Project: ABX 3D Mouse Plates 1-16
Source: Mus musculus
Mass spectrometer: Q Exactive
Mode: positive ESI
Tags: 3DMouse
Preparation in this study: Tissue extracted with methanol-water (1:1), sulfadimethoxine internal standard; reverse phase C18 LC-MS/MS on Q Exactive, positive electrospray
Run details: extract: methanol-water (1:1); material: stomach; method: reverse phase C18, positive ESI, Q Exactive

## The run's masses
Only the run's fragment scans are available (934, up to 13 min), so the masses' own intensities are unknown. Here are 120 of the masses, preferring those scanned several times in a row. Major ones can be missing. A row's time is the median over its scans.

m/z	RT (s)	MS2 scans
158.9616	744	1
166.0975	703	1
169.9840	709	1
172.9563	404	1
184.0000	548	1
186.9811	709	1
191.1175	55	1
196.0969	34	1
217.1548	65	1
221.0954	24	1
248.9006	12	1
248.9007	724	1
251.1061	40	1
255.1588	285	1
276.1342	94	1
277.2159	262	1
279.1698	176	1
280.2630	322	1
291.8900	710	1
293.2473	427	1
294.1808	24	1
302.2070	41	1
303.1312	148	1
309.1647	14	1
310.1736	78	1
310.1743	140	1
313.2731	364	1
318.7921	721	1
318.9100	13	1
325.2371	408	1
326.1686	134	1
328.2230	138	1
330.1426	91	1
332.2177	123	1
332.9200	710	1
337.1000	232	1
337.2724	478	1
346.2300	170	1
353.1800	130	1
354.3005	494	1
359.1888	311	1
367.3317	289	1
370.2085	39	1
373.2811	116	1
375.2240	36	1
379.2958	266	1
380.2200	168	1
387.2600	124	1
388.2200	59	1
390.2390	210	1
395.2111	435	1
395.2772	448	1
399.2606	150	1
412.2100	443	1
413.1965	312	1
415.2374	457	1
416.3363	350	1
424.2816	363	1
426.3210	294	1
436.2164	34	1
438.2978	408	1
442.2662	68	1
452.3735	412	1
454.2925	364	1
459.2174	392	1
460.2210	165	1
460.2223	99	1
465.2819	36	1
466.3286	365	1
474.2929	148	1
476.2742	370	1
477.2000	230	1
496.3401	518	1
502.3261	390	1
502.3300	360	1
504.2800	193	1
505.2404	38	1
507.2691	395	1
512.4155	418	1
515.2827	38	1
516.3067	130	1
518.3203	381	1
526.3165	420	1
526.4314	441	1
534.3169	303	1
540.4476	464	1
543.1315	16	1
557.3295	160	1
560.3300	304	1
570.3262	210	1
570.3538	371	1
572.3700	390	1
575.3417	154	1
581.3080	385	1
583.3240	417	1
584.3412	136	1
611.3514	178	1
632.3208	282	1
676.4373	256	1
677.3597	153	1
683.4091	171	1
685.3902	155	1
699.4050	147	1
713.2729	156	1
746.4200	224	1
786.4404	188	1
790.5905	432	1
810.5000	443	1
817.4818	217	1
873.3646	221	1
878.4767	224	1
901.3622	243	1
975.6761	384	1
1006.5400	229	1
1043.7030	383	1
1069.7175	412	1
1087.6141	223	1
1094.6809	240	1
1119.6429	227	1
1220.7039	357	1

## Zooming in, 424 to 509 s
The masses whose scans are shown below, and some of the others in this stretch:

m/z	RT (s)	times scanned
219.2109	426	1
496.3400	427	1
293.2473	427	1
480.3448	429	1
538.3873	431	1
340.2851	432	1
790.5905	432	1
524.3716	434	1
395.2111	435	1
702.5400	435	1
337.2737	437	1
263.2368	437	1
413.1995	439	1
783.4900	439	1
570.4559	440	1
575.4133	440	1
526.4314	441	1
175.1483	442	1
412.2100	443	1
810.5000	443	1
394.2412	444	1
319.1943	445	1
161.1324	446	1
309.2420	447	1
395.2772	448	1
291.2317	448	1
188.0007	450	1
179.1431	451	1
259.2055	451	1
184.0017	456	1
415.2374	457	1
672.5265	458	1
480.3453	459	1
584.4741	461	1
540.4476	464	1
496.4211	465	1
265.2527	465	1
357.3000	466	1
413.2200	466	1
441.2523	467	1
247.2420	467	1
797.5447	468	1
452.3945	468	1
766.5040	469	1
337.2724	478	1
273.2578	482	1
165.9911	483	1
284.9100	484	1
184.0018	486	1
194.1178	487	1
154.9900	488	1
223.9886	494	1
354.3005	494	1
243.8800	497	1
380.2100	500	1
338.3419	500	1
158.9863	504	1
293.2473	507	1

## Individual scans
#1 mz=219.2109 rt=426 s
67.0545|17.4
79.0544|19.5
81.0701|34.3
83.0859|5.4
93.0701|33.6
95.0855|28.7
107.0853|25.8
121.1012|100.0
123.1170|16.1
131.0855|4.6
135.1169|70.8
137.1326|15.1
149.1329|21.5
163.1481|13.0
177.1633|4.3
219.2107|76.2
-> Peaks explained: 135.1169 C10H15+, 121.1012 C9H13+, 107.0853 C8H11+, 95.0855 C7H11+, 93.0701 C7H9+, 81.0701 C6H9+. Ion formula C16H27+; adduct and structure open.

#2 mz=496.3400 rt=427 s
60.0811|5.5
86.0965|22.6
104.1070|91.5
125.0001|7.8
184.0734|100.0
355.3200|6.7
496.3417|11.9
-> Peaks explained: 184.0734 C5H15NO4P+, 104.1070 C5H14NO+. Ion formula C24H51NO7P+; adduct and structure open. Likely class: Glycerophospholipids.

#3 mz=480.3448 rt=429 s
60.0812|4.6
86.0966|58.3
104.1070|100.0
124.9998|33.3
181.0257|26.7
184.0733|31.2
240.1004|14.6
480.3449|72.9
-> Peaks explained: 124.9998 C2H6O4P+, 104.1070 C5H14NO+, 86.0966 C5H12N+. Ion formula C24H51NO6P+; adduct and structure open. Likely class: Glycerophospholipids.

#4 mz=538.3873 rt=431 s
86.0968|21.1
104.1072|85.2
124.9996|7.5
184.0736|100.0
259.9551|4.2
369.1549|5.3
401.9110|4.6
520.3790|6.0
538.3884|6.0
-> Fragment formulas: 184.0736 C5H15NO4P+, 124.9996 C2H6O4P+, 104.1072 C5H14NO+, 86.0968 C5H12N+. Fragments are those of a lysophosphatidylcholine. Mass fits LPC 19:0, C27H56NO7P, as [M+H]+.

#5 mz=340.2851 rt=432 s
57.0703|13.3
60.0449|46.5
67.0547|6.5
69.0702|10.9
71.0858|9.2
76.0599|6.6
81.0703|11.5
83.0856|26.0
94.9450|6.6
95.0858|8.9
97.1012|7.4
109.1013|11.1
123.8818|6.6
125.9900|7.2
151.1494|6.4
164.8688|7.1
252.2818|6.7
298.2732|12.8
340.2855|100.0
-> Assigned product ions: 83.0856 C6H11+, 60.0449 C2H6NO+, 57.0703 C4H9+. Ion formula C20H38NO3+; adduct and structure open.

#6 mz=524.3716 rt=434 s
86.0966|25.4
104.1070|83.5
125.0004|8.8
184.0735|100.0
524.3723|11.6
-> Assigned ions: 184.0735 C5H15NO4P+, 104.1070 C5H14NO+. lysophosphatidylcholine; LPC 18:0; C26H54NO7P; [M+H]+.

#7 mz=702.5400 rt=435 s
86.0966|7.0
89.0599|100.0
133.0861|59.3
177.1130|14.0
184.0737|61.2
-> Assigned product ions: 184.0737 C5H15NO4P+, 86.0966 C5H12N+. Precursor ion composition C39H77NO7P+; no structure assigned.

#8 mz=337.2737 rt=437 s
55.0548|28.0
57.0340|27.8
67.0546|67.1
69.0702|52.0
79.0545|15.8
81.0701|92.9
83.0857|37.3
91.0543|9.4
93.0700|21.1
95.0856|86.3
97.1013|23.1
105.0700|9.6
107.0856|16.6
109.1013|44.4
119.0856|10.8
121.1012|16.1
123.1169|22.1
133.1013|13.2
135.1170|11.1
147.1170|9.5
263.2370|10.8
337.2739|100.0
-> Peaks explained: 95.0856 C7H11+, 81.0701 C6H9+, 69.0702 C5H9+, 67.0546 C5H7+. Ion formula C21H37O3+; adduct and structure open.

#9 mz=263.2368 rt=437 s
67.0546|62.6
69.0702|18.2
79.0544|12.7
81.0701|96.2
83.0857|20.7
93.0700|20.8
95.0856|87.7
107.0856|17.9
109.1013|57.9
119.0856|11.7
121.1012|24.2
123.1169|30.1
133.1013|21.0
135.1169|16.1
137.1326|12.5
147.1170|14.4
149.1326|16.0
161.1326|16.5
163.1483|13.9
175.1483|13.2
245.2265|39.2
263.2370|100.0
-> Ion formula C18H31O+; adduct and structure open. Likely class: Fatty Acyls.

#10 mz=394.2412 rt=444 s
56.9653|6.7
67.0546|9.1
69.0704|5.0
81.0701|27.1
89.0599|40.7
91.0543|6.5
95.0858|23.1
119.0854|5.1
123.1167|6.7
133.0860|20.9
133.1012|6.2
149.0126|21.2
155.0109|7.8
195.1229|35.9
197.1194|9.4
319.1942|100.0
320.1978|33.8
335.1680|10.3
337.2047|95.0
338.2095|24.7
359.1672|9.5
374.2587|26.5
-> Precursor loses C3H9N to 335.1680. Low-mass fragments fit 133.0860 C6H13O3+, 95.0858 C7H11+, 89.0599 C4H9O2+, 81.0701 C6H9+, 67.0546 C5H7+. Commonly read as 133.0860 (polyethylene glycol unit), 89.0599 (polyethylene glycol unit), though other structures fit. Formula: undetermined. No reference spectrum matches.

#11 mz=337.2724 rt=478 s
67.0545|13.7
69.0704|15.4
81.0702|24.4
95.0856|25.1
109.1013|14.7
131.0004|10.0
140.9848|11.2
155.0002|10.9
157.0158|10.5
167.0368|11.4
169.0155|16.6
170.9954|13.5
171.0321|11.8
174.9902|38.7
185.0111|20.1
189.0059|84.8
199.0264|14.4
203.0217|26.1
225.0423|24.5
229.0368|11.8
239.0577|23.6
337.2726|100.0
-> Ion formula probably C21H37O3+. A better scan would help confirm this. Much of the strong signal is not assigned to this ion.

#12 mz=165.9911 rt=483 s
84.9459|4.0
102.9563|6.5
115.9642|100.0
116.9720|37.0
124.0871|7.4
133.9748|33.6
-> Reads as inorganic or metal-containing ion.

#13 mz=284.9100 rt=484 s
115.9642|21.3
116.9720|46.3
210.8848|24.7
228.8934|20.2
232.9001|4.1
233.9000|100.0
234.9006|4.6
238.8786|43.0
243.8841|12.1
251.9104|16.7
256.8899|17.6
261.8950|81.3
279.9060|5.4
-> Reads as inorganic or metal-containing ion.

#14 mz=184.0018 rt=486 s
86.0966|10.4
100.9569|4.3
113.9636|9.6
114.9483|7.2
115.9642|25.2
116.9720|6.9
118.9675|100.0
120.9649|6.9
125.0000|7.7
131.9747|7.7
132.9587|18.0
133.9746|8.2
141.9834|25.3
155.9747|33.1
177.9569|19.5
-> Reads as inorganic or metal-containing ion.

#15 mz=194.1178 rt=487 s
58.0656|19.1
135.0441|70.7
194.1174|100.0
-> Precursor loses C3H9N to 135.0441. Fragment formulas: 135.0441 C8H7O2+, 58.0656 C3H8N+. [M]+ of C11H16NO2; best candidate, uncertain: (4-carboxyphenyl)methyl-trimethylazanium, C[N+](C)(C)Cc1ccc(C(=O)O)cc1.
Candidates for C11H16NO2 [M]+, with the chance of each: (4-carboxyphenyl)methyl-trimethylazanium, C[N+](C)(C)Cc1ccc(C(=O)O)cc1 (0.57); (3-carboxyphenyl)methyl-trimethylazanium, C[N+](C)(C)Cc1cccc(C(=O)O)c1 (0.06); something else (0.37)

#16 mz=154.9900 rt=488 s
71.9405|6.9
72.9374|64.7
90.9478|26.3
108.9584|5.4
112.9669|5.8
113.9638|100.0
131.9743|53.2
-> Reads as inorganic or metal-containing ion.

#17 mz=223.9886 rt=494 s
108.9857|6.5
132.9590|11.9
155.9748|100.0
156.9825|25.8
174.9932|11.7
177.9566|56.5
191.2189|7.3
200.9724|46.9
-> Reads as inorganic or metal-containing ion.

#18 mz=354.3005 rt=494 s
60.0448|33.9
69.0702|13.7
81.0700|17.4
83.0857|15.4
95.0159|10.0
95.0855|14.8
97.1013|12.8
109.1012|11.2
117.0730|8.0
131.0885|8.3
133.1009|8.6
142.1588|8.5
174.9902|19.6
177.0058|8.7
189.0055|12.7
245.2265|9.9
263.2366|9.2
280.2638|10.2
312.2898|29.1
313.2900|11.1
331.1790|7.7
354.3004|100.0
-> Precursor loses C2H2O to 312.2898, C3H9NO2 to 263.2366. Ion formula C21H40NO3+; adduct and structure open. A better scan would help confirm this.
Candidates, with the chance of each: methyl 10-acetamido-9-hydroxyoctadecanoate, CCCCCCCCC(NC(C)=O)C(O)CCCCCCCC(=O)OC as [M+H-H2O]+ (0.14); CCCCCCCCC1N=C(C)OC1CCCCCCCC(=O)OC as [M+H]+ (0.06); methyl 8-[(2S,3R)-1-acetyl-3-octylaziridin-2-yl]octanoate, CCCCCCCCC1C(CCCCCCCC(=O)OC)N1C(C)=O as [M+H]+ (0.06); CCCCCCCCC1OC(C)=NC1CCCCCCCC(=O)OC as [M+H]+ (0.05); something else (0.69)

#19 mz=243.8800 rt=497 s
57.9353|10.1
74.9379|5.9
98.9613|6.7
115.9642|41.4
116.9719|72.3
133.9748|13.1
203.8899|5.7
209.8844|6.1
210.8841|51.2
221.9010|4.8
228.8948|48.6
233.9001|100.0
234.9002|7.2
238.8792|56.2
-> Reads as inorganic or metal-containing ion.

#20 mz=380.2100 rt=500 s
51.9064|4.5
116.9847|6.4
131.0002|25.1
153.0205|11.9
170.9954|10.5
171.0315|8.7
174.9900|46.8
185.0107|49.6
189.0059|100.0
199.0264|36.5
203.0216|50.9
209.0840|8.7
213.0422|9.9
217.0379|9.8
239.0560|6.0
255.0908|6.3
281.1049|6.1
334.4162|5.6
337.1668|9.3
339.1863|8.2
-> Reads as metal adduct ion.

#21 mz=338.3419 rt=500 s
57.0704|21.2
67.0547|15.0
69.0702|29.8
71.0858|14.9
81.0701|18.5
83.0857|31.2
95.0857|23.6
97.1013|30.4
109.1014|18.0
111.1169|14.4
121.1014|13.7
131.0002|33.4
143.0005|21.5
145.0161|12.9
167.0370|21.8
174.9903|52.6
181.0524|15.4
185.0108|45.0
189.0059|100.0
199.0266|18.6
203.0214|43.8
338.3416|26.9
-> Fragment formulas: 97.1013 C7H13+, 95.0857 C7H11+, 83.0857 C6H11+, 81.0701 C6H9+, 69.0702 C5H9+, 57.0704 C4H9+. Ion formula C22H44NO+; adduct and structure open. Much of the strong signal is not assigned to this ion.

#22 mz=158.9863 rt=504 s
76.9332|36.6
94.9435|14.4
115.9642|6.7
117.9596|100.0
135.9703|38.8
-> Reads as inorganic or metal-containing ion.

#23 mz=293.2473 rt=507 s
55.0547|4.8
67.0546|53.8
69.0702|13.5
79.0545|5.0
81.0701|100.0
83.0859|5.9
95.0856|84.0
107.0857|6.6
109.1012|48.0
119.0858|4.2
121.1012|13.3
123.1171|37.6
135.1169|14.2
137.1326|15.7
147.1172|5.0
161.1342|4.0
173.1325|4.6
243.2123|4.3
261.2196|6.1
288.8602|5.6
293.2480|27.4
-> Peaks explained: 137.1326 C10H17+, 123.1171 C9H15+, 109.1012 C8H13+, 95.0856 C7H11+, 81.0701 C6H9+, 67.0546 C5H7+. A weak lead: FA 18:3 methyl ester, C19H32O2, [M+H]+.

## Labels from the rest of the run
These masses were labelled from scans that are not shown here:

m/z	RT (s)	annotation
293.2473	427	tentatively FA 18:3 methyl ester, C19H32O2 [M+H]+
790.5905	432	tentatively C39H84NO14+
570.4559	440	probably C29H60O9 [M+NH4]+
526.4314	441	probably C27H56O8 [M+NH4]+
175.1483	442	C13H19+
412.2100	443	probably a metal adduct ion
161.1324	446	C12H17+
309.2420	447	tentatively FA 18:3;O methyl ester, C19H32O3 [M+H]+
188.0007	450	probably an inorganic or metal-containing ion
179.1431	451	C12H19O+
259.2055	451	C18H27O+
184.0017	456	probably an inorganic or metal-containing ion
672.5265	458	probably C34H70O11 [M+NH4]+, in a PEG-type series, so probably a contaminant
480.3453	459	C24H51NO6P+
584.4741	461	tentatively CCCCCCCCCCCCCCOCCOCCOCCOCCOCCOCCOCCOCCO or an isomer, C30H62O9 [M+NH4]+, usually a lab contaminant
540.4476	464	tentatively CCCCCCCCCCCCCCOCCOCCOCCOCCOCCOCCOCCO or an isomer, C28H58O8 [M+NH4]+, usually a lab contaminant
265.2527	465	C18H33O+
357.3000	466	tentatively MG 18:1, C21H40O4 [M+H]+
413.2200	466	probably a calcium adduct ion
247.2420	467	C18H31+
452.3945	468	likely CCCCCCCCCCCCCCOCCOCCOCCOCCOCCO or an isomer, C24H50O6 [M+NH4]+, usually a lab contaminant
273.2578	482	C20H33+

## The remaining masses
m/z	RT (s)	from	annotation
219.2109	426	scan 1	C16H27+
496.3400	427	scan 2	C24H51NO7P+
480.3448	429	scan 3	C24H51NO6P+
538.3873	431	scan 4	LPC 19:0, C27H56NO7P [M+H]+
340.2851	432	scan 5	C20H38NO3+
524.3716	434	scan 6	LPC 18:0, C26H54NO7P [M+H]+
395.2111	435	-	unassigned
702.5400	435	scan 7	C39H77NO7P+
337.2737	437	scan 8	C21H37O3+
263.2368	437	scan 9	C18H31O+
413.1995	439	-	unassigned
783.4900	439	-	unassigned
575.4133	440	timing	probably [M+Na]+ of the molecule that gives 570.4559 (C29H60O9)
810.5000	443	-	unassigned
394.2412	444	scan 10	unassigned
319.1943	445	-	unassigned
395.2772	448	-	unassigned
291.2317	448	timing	probably [M+H-H2O]+ of the molecule that gives 309.2420 (tentatively FA 18:3;O methyl ester)
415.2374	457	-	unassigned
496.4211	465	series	likely a PEG-type polymer or detergent, in a series with steps of C2H4O
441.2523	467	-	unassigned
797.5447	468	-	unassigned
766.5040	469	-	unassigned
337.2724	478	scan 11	tentatively C21H37O3+ (the spectrum may be mixed)
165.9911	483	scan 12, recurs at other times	probably an inorganic or metal-containing ion (perhaps background, or a peak's tail)
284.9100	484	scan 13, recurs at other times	probably an inorganic or metal-containing ion (perhaps background, or a peak's tail)
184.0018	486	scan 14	probably an inorganic or metal-containing ion
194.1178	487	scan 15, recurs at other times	tentatively (4-carboxyphenyl)methyl-trimethylazanium, C11H16NO2 [M]+, usually a lab contaminant (perhaps background, or a peak's tail)
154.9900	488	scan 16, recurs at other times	probably an inorganic or metal-containing ion (perhaps background, or a peak's tail)
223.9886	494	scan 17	probably an inorganic or metal-containing ion
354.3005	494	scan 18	probably C21H40NO3+
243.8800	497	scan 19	probably an inorganic or metal-containing ion
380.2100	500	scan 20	probably a metal adduct ion
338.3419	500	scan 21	probably C22H44NO+ (the spectrum may be mixed)
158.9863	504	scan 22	probably an inorganic or metal-containing ion
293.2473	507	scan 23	tentatively FA 18:3 methyl ester, C19H32O2 [M+H]+

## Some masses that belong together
- At 440 s, 2 masses probably come from one molecule, C29H60O9: 570.4559 [M+NH4]+ and 575.4133 [M+Na]+.
- At 447 s, 2 masses probably come from one molecule, tentatively FA 18:3;O methyl ester (C19H32O3): 309.2420 [M+H]+ and 291.2317 [M+H-H2O]+.